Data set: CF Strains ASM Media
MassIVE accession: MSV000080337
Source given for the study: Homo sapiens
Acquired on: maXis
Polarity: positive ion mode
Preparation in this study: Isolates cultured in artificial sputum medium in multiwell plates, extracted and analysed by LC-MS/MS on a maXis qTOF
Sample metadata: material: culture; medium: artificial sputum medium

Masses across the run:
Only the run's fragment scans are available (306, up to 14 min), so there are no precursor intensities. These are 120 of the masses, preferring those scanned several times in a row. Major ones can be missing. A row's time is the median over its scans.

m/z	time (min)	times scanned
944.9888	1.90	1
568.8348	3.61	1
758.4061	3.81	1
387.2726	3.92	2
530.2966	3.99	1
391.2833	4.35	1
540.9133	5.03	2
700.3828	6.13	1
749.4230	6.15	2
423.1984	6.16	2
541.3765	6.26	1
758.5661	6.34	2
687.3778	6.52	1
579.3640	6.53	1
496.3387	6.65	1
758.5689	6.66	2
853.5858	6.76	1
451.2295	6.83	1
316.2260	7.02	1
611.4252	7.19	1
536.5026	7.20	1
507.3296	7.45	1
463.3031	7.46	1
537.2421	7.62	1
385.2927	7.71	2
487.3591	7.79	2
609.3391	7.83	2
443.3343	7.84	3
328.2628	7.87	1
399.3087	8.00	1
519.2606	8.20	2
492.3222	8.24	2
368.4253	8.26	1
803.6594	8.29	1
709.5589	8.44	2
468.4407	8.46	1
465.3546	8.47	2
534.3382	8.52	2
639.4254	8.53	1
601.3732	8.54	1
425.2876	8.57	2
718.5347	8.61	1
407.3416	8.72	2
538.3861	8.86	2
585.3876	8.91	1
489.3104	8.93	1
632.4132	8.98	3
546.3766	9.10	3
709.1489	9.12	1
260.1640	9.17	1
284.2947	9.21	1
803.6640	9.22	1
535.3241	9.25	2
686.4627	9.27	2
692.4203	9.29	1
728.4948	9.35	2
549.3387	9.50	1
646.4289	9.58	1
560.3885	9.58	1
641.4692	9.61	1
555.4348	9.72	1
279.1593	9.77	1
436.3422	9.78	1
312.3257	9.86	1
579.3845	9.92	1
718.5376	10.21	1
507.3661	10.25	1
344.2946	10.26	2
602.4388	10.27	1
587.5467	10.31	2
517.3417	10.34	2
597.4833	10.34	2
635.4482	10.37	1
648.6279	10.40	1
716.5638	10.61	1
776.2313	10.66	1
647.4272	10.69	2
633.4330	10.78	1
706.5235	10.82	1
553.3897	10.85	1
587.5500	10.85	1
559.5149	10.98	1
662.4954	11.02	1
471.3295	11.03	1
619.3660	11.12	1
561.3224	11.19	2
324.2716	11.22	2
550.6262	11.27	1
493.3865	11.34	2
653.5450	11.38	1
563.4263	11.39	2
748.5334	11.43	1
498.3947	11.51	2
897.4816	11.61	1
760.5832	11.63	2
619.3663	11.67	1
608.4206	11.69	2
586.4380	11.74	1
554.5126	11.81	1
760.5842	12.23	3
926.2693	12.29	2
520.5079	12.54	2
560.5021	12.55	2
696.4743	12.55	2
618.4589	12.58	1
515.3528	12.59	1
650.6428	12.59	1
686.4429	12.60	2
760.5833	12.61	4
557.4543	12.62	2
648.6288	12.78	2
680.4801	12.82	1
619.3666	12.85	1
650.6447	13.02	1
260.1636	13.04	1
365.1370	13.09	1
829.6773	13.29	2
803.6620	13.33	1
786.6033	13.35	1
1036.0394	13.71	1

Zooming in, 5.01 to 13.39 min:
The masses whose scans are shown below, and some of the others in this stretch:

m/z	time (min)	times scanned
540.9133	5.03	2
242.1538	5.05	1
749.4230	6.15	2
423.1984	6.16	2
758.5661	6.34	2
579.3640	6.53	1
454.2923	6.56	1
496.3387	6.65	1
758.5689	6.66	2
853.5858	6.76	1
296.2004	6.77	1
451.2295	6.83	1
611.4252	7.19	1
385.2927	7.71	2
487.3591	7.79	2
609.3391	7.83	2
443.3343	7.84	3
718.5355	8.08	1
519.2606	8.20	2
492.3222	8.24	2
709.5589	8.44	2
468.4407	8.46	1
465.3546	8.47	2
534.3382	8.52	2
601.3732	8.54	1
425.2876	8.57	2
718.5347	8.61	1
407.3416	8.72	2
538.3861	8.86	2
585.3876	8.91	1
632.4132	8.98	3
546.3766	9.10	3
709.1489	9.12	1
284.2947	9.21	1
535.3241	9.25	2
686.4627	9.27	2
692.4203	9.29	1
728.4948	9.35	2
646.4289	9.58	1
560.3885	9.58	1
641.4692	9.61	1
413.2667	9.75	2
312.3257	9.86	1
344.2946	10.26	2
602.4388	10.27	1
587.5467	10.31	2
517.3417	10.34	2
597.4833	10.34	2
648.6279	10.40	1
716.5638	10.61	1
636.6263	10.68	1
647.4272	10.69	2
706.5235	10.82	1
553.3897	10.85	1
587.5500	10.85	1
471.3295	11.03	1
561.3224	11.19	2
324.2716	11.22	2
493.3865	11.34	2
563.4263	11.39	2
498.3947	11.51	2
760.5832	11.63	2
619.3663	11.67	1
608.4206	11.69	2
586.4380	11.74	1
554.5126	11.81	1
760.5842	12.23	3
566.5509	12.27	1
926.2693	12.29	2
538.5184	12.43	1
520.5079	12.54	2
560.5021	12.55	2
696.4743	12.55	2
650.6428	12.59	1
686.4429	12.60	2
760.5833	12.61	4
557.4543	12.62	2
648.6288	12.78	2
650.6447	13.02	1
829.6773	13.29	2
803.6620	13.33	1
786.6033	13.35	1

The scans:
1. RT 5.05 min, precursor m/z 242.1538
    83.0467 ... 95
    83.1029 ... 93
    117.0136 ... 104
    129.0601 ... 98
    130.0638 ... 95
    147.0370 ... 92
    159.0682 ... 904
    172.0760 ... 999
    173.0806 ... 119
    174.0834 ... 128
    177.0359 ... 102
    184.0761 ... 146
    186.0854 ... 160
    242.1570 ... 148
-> The ion is C16H20NO+.
Peaks: 184.0761 C12H10NO+ (loss of C4H10); 172.0760 C11H10NO+ (loss of C5H10); 130.0638 C9H8N+ (loss of C7H12O)

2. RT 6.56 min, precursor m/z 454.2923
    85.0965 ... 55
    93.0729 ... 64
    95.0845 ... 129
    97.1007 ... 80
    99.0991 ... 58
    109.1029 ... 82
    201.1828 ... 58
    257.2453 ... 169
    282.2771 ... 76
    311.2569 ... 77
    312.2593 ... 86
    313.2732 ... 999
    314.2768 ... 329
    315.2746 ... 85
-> [M+H]+ of LPE 16:0, C21H44NO7P (rule-based lipid annotation). The spectrum gives chain length, not branching or attachment site.
Peaks: 313.2732 C19H37O3+ (loss of C2H8NO4P); 311.2569 C19H35O3+; 282.2771 C18H36NO+ (loss of C3H9O6P); 97.1007 C7H13+; 95.0845 C7H11+

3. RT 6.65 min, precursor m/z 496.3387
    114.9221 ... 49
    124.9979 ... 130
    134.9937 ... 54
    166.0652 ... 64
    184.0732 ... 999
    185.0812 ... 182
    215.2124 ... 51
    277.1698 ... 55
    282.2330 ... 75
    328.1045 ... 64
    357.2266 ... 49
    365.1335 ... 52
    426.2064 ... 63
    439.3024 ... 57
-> The ion is C24H51NO7P+.
Peaks: 185.0812 C9H13O4+; 184.0732 C5H15NO4P+; 166.0652 C12H8N+

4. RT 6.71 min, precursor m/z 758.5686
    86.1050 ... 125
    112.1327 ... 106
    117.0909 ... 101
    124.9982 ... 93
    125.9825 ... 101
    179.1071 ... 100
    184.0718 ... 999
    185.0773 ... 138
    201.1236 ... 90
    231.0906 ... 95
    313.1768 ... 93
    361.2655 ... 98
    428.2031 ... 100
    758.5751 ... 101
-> Fragments are those of a phosphatidylcholine. Mass fits PC 34:2, C42H80NO8P, as [M+H]+. Sum composition; the individual chains are not resolved.
Peaks: 758.5751 C42H81NO8P+ precursor; 313.1768 C13H30O6P+; 184.0718 C5H15NO4P+; 179.1071 C11H15O2+; 125.9825 C4NO4+; 117.0909 C6H13O2+

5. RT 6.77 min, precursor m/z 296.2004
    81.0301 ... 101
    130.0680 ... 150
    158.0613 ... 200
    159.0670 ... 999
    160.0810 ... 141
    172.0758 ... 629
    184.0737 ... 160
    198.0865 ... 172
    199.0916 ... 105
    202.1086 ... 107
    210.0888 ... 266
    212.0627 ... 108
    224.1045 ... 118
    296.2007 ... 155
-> The ion is C20H26NO+.
Peaks: 296.2007 C20H26NO+ precursor; 172.0758 C11H10NO+ (loss of C9H16); 158.0613 C10H8NO+ (loss of C10H18)

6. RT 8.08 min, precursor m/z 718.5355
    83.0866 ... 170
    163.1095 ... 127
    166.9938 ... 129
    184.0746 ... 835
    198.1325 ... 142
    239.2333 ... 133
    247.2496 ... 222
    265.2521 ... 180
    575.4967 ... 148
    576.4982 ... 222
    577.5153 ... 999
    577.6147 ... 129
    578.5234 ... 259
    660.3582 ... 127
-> The ion is C39H77NO8P+.
Peaks: 578.5234 C33H73NO4P+ (loss of C6H4O4); 577.5153 C37H69O4+ (loss of C2H8NO4P); 576.4982 C36H66NO4+; 265.2521 C18H33O+; 83.0866 C6H11+

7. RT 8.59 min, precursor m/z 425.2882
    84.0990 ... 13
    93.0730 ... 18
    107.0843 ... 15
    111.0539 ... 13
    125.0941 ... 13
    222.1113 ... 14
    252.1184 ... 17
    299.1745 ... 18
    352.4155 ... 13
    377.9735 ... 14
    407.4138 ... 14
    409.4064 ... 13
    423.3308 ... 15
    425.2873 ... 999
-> Best ion formula, uncertain: C22H42NaO6+. Another ion of the same compound would help confirm this.

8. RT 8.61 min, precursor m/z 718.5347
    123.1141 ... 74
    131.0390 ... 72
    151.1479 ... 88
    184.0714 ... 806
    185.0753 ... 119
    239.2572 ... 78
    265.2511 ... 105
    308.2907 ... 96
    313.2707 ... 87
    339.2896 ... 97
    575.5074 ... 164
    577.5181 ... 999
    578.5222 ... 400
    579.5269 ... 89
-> The ion is C39H77NO8P+.
Peaks: 577.5181 C37H69O4+ (loss of C2H8NO4P); 575.5074 C37H67O4+; 339.2896 C21H39O3+; 265.2511 C18H33O+; 151.1479 C11H19+

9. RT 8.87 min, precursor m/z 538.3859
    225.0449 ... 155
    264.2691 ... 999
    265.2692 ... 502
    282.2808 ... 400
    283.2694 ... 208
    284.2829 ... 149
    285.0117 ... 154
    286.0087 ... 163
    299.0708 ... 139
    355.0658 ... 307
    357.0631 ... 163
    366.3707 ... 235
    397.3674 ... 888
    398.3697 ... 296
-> lysophosphatidylethanolamine; LPE 22:0; C27H56NO7P; [M+H]+.
Peaks: 397.3674 C25H49O3+ (loss of C2H8NO4P); 366.3707 C24H48NO+ (loss of C3H9O6P); 282.2808 C18H36NO+; 264.2691 C18H34N+

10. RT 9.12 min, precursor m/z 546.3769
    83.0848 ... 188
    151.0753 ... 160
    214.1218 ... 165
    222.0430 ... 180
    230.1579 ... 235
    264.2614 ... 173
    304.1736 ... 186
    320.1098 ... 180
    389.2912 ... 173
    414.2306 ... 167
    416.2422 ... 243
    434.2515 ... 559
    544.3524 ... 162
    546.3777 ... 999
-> Small ions: 83.0848 C6H11+.

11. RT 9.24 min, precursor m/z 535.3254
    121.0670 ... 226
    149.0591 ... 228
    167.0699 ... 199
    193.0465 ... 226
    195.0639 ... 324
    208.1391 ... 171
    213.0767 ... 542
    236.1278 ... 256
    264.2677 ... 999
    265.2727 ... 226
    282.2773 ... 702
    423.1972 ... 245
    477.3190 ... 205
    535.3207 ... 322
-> Best ion formula, uncertain: C28H48NaO8+. This spectrum alone may not be enough to confirm it. Some main peaks are unassigned, so the spectrum may be mixed.

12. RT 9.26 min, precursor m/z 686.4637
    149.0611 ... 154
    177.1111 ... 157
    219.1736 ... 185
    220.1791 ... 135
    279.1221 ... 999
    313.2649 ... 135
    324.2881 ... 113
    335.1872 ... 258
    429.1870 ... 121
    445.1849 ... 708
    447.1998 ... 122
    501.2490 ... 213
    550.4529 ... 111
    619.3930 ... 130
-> C40H64NO8+; most likely C40H60O8 as [M+NH4]+. No structure assigned. A better scan would help confirm this.
Peaks: 501.2490 C28H37O8+ (loss of C12H27N); 447.1998 C24H31O8+; 445.1849 C24H29O8+; 335.1872 C19H27O5+; 324.2881 C20H38NO2+; 279.1221 C15H19O5+; 219.1736 C15H23O+; 149.0611 C9H9O2+

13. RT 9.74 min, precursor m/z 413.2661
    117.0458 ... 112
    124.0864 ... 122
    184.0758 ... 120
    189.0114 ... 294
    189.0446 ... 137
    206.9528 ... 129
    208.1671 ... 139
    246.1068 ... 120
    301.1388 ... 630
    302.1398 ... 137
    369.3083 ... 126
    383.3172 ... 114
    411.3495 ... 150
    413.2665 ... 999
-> [M+Na]+ of C24H38O4; a weak lead is Dioctyl Phthalate, CCCCCCCCOC(=O)c1ccccc1C(=O)OCCCCCCCC or something close to it. Some main peaks are unassigned, so the spectrum may be mixed.

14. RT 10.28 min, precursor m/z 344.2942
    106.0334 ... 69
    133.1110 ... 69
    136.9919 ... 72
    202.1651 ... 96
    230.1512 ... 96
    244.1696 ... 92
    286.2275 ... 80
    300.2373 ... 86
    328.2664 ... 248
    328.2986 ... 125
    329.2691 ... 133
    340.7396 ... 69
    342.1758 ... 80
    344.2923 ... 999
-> Best ion formula, uncertain: C23H38NO+. A better scan would help confirm this.

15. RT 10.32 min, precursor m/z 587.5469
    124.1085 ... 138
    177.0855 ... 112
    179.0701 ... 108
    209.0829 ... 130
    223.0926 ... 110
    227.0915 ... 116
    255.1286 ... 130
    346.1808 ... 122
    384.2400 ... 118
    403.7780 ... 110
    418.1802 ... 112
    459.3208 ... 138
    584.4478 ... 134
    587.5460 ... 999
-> Best ion formula, uncertain: C36H72N2NaO2+. Another ion of the same compound would help confirm this.

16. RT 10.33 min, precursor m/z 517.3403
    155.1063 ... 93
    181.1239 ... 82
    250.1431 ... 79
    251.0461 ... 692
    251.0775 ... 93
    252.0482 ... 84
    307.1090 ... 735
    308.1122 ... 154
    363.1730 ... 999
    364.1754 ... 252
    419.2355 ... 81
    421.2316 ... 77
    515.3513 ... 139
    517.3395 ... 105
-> C31H50O4P+; most likely C31H49O4P as [M+H]+. No structure assigned.
Peaks: 517.3395 C31H50O4P+ precursor; 419.2355 C24H36O4P+ (loss of C7H14); 363.1730 C20H28O4P+ (loss of C11H22); 307.1090 C16H20O4P+; 251.0461 C12H12O4P+
Structure candidates for C31H49O4P [M+H]+, most likely first: CC(C)OP(=O)(Oc1ccc(C(C)(C)C)cc1C(C)(C)C)Oc1ccc(C(C)(C)C)cc1C(C)(C)C (in silico): 0.14; CCCOP(=O)(Oc1ccc(C(C)(C)C)cc1C(C)(C)C)Oc1ccc(C(C)(C)C)cc1C(C)(C)C (in silico): 0.06; none of these: 0.80

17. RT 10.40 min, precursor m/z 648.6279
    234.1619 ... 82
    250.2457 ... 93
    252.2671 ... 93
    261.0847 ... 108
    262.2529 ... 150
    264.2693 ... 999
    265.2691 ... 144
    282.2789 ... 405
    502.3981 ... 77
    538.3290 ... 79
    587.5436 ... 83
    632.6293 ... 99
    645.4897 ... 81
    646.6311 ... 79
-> ceramide; Cer 18:1;O2/24:1; C42H81NO3; [M+H]+.
Peaks: 282.2789 C18H36NO+; 264.2693 C18H34N+; 262.2529 C18H32N+; 252.2671 C17H34N+

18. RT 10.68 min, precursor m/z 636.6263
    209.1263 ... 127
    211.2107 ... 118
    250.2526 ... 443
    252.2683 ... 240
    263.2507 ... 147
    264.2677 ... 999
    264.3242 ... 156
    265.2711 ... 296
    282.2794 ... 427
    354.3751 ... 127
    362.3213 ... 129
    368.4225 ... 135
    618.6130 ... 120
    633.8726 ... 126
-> Fragments are those of a ceramide. Mass fits Cer 41:1;O2, C41H81NO3, as [M+H]+. Sum composition; the individual chains are not resolved.
Peaks: 368.4225 C25H54N+; 354.3751 C23H48NO+; 282.2794 C18H36NO+; 264.2677 C18H34N+; 252.2683 C17H34N+; 250.2526 C17H32N+

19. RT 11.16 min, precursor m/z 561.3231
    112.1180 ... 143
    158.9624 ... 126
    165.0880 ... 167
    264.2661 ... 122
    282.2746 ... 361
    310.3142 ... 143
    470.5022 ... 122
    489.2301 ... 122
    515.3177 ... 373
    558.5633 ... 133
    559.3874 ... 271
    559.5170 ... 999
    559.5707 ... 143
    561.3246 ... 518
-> Mass differences fit CH2O2 to 515.3177.

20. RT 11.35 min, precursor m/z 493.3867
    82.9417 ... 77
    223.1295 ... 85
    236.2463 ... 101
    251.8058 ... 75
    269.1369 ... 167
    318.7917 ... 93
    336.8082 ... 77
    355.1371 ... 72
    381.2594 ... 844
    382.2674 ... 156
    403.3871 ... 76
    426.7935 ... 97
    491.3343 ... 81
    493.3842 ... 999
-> C28H54NaO5+; most likely C28H54O5 as [M+Na]+. No structure assigned. A better scan would help confirm this.
Peaks: 493.3842 C28H54NaO5+ precursor; 381.2594 C20H38NaO5+ (loss of C8H16); 223.1295 C11H20NaO3+
Structure candidates for C28H54O5 [M+Na]+, most likely first: 2-ethylhexyl 6-[6-(2-ethylhexoxy)-6-oxohexoxy]hexanoate, CCCCC(CC)COC(=O)CCCCCOCCCCCC(=O)OCC(CC)CCCC: 0.17; none of these: 0.83

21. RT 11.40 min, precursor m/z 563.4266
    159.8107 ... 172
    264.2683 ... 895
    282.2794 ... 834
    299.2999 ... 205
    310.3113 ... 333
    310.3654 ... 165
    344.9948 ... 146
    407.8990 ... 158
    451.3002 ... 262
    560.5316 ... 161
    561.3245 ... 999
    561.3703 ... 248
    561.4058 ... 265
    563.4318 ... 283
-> Best ion formula, uncertain: C29H59N2O8+.

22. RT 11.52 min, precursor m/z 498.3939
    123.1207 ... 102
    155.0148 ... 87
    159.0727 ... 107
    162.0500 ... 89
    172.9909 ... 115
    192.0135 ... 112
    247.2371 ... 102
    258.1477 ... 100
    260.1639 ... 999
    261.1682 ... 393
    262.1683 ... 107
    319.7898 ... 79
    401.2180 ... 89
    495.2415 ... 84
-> Best ion formula, uncertain: C32H52NO3+.
Peaks: 260.1639 C16H22NO2+; 258.1477 C16H20NO2+

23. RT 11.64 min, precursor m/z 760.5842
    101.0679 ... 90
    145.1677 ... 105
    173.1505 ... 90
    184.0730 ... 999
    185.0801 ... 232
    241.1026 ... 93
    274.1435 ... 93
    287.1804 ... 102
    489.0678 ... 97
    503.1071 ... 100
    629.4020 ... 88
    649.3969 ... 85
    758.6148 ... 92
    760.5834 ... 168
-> Level 3: PC 34:1 | C42H82NO8P | [M+H]+. Sum composition; the individual chains are not resolved.
Peaks: 760.5834 C42H83NO8P+ precursor; 287.1804 C22H23+; 241.1026 C19H13+; 185.0801 C9H13O4+; 184.0730 C5H15NO4P+

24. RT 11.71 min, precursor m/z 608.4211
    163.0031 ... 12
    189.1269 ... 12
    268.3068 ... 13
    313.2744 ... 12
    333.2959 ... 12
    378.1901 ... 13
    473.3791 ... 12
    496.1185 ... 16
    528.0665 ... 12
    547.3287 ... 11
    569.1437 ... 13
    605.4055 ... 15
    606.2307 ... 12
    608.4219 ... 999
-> Best ion formula, uncertain: C38H55N3NaO2+. Another ion of the same compound would help confirm this.

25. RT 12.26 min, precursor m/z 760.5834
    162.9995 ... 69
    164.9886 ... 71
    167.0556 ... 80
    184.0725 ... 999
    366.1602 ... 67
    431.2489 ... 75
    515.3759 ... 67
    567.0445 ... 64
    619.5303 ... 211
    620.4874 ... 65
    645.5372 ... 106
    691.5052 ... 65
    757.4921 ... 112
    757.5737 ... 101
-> Probably PC 34:1, C42H82NO8P, as [M+H]+.
Peaks: 645.5372 C41H74O3P+; 619.5303 C39H71O5+; 184.0725 C5H15NO4P+; 162.9995 CH8O7P+

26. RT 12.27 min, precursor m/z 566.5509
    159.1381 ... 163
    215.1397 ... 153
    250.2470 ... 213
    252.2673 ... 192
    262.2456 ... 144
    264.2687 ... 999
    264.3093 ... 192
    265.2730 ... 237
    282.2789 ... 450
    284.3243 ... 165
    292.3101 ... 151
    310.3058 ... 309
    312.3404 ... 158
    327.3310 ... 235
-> The fragments point to ceramide: Cer 18:1;O2/18:0, C36H71NO3, [M+H]+.
Peaks: 282.2789 C18H36NO+; 264.2687 C18H34N+; 252.2673 C17H34N+; 159.1381 C9H19O2+

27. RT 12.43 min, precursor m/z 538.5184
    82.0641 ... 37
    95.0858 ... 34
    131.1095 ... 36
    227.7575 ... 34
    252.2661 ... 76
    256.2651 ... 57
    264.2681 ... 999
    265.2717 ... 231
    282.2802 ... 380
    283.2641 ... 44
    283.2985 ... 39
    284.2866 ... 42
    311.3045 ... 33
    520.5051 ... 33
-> Fragments are those of a ceramide. Mass fits Cer 18:1;O2/16:0, C34H67NO3, as [M+H]+.
Peaks: 283.2641 C18H35O2+; 282.2802 C18H36NO+; 264.2681 C18H34N+; 256.2651 C16H34NO+

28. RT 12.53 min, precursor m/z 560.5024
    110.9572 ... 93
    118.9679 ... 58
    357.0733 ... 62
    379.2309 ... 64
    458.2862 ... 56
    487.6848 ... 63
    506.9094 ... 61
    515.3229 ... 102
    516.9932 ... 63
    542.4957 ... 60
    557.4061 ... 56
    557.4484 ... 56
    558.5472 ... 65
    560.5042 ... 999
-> The ion is C34H67NNaO3+. Another ion of the same compound would help confirm this.

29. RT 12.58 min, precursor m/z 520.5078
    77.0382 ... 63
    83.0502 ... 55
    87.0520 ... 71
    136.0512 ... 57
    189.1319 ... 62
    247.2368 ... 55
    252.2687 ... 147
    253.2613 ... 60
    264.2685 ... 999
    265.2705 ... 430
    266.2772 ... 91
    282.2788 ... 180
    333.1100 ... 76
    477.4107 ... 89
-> ceramide; Cer 18:1;O2/16:0; C34H67NO3; [M+H-H2O]+. Double-bond positions are not determined.
Peaks: 282.2788 C18H36NO+; 264.2685 C18H34N+; 252.2687 C17H34N+; 83.0502 C5H7O+; 77.0382 C6H5+

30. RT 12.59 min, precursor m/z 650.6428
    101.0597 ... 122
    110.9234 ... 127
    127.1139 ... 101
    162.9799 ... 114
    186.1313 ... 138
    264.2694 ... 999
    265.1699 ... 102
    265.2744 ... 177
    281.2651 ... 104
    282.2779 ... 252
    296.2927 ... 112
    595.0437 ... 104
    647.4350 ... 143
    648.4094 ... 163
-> [M+H]+ of Cer 18:1;O2/24:0, C42H83NO3 (rule-based lipid annotation). Double-bond positions are not determined.
Peaks: 296.2927 C19H38NO+; 282.2779 C18H36NO+; 264.2694 C18H34N+; 101.0597 C5H9O2+

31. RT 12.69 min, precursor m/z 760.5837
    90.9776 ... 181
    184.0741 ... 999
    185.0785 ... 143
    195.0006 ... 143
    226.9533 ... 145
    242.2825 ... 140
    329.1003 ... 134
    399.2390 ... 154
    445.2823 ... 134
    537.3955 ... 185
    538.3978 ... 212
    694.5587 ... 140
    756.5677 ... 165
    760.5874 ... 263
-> Probably PC 34:1, C42H82NO8P, as [M+H]+.

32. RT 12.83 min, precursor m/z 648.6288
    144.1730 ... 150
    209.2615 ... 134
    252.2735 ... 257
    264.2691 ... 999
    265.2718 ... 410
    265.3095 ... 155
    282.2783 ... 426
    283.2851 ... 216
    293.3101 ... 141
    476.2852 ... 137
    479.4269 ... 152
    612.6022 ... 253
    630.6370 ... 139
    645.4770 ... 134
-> ceramide; Cer 18:1;O2/24:1; C42H81NO3; [M+H]+.
Peaks: 282.2783 C18H36NO+; 264.2691 C18H34N+

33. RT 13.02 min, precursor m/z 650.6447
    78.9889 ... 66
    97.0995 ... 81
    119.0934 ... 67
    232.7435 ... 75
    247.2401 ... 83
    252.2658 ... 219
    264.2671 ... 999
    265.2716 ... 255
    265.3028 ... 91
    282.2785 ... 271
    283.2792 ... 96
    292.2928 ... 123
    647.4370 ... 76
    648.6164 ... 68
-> Cer 18:1;O2/24:0, C42H83NO3, [M+H]+; ceramide by its class-specific fragments.
Peaks: 282.2785 C18H36NO+; 264.2671 C18H34N+; 247.2401 C18H31+

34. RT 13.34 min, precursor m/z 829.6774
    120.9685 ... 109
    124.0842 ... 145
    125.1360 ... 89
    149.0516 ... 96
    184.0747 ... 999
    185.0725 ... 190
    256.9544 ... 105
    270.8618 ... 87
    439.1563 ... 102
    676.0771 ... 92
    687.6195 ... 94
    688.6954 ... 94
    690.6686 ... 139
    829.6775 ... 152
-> Best ion formula, uncertain: C47H94N2O7P+.
Peaks: 829.6775 C47H94N2O7P+ precursor; 688.6954 C46H90NO2+ (loss of CH4NO5P); 120.9685 C2H2O4P+

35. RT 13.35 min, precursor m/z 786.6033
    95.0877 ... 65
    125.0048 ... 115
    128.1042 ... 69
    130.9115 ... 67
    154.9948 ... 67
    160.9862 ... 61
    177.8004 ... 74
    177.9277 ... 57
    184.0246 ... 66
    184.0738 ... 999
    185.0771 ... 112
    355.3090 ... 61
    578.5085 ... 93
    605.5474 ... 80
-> [M+H]+ of PC 36:2, C44H84NO8P (rule-based lipid annotation). Sum composition; the individual chains are not resolved.
Peaks: 184.0738 C5H15NO4P+; 184.0246 C7H6NO5+

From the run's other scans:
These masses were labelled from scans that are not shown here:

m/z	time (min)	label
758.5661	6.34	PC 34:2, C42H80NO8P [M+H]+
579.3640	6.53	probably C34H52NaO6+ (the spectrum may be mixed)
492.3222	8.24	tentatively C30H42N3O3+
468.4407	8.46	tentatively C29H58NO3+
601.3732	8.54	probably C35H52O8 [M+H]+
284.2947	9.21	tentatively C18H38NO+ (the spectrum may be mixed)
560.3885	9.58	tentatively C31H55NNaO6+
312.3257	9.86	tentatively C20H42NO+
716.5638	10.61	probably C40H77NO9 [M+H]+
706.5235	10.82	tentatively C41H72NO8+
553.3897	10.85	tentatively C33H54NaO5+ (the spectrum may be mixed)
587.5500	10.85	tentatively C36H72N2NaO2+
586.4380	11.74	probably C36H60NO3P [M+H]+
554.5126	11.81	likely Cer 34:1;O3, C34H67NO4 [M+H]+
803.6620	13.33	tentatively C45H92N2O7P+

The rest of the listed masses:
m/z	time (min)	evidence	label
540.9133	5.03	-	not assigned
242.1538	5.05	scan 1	C16H20NO+
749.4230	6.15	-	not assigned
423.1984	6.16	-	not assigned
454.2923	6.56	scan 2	LPE 16:0, C21H44NO7P [M+H]+
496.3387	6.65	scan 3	C24H51NO7P+
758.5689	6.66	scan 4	PC 34:2, C42H80NO8P [M+H]+
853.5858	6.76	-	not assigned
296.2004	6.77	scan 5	C20H26NO+
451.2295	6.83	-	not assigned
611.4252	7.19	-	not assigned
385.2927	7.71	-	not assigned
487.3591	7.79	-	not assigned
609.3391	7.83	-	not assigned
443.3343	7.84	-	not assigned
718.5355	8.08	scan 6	C39H77NO8P+
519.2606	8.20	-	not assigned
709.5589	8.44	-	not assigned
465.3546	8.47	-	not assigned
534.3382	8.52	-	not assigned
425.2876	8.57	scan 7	tentatively C22H42NaO6+
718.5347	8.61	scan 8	C39H77NO8P+
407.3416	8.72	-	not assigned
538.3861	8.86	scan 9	LPE 22:0, C27H56NO7P [M+H]+
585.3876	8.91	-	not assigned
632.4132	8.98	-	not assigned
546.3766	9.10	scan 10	not assigned
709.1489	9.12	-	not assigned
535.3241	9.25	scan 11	tentatively C28H48NaO8+ (the spectrum may be mixed)
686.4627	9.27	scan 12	probably C40H60O8 [M+NH4]+
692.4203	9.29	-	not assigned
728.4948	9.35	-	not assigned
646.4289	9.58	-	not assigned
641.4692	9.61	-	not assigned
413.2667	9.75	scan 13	tentatively Dioctyl Phthalate or an isomer, C24H38O4 [M+Na]+ (the spectrum may be mixed), usually a lab contaminant
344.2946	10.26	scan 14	tentatively C23H38NO+
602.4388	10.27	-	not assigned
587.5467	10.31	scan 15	tentatively C36H72N2NaO2+
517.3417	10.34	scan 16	probably C31H49O4P [M+H]+
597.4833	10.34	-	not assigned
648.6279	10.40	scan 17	Cer 18:1;O2/24:1, C42H81NO3 [M+H]+
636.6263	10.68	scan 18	Cer 41:1;O2, C41H81NO3 [M+H]+
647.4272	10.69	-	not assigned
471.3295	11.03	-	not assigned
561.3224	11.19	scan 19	not assigned
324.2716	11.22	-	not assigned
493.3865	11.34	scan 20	probably C28H54O5 [M+Na]+
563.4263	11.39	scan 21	tentatively C29H59N2O8+
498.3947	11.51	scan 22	tentatively C32H52NO3+
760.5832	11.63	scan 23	PC 34:1, C42H82NO8P [M+H]+
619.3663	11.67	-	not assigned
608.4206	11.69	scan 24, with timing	tentatively C38H55N3NaO2+, though it may just be [M+Na]+ of the molecule that gives 586.4380 (C36H60NO3P)
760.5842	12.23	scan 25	likely PC 34:1, C42H82NO8P [M+H]+
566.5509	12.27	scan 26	Cer 18:1;O2/18:0, C36H71NO3 [M+H]+
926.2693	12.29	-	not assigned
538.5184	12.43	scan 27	Cer 18:1;O2/16:0, C34H67NO3 [M+H]+
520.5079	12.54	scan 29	Cer 18:1;O2/16:0, C34H67NO3 [M+H-H2O]+
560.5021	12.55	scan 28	probably C34H67NNaO3+
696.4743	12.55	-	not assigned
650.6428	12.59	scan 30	Cer 18:1;O2/24:0, C42H83NO3 [M+H]+
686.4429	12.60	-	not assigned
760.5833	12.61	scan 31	likely PC 34:1, C42H82NO8P [M+H]+
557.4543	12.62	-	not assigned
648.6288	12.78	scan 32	Cer 18:1;O2/24:1, C42H81NO3 [M+H]+
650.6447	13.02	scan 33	Cer 18:1;O2/24:0, C42H83NO3 [M+H]+
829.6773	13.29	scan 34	tentatively C47H94N2O7P+
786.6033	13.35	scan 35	PC 36:2, C44H84NO8P [M+H]+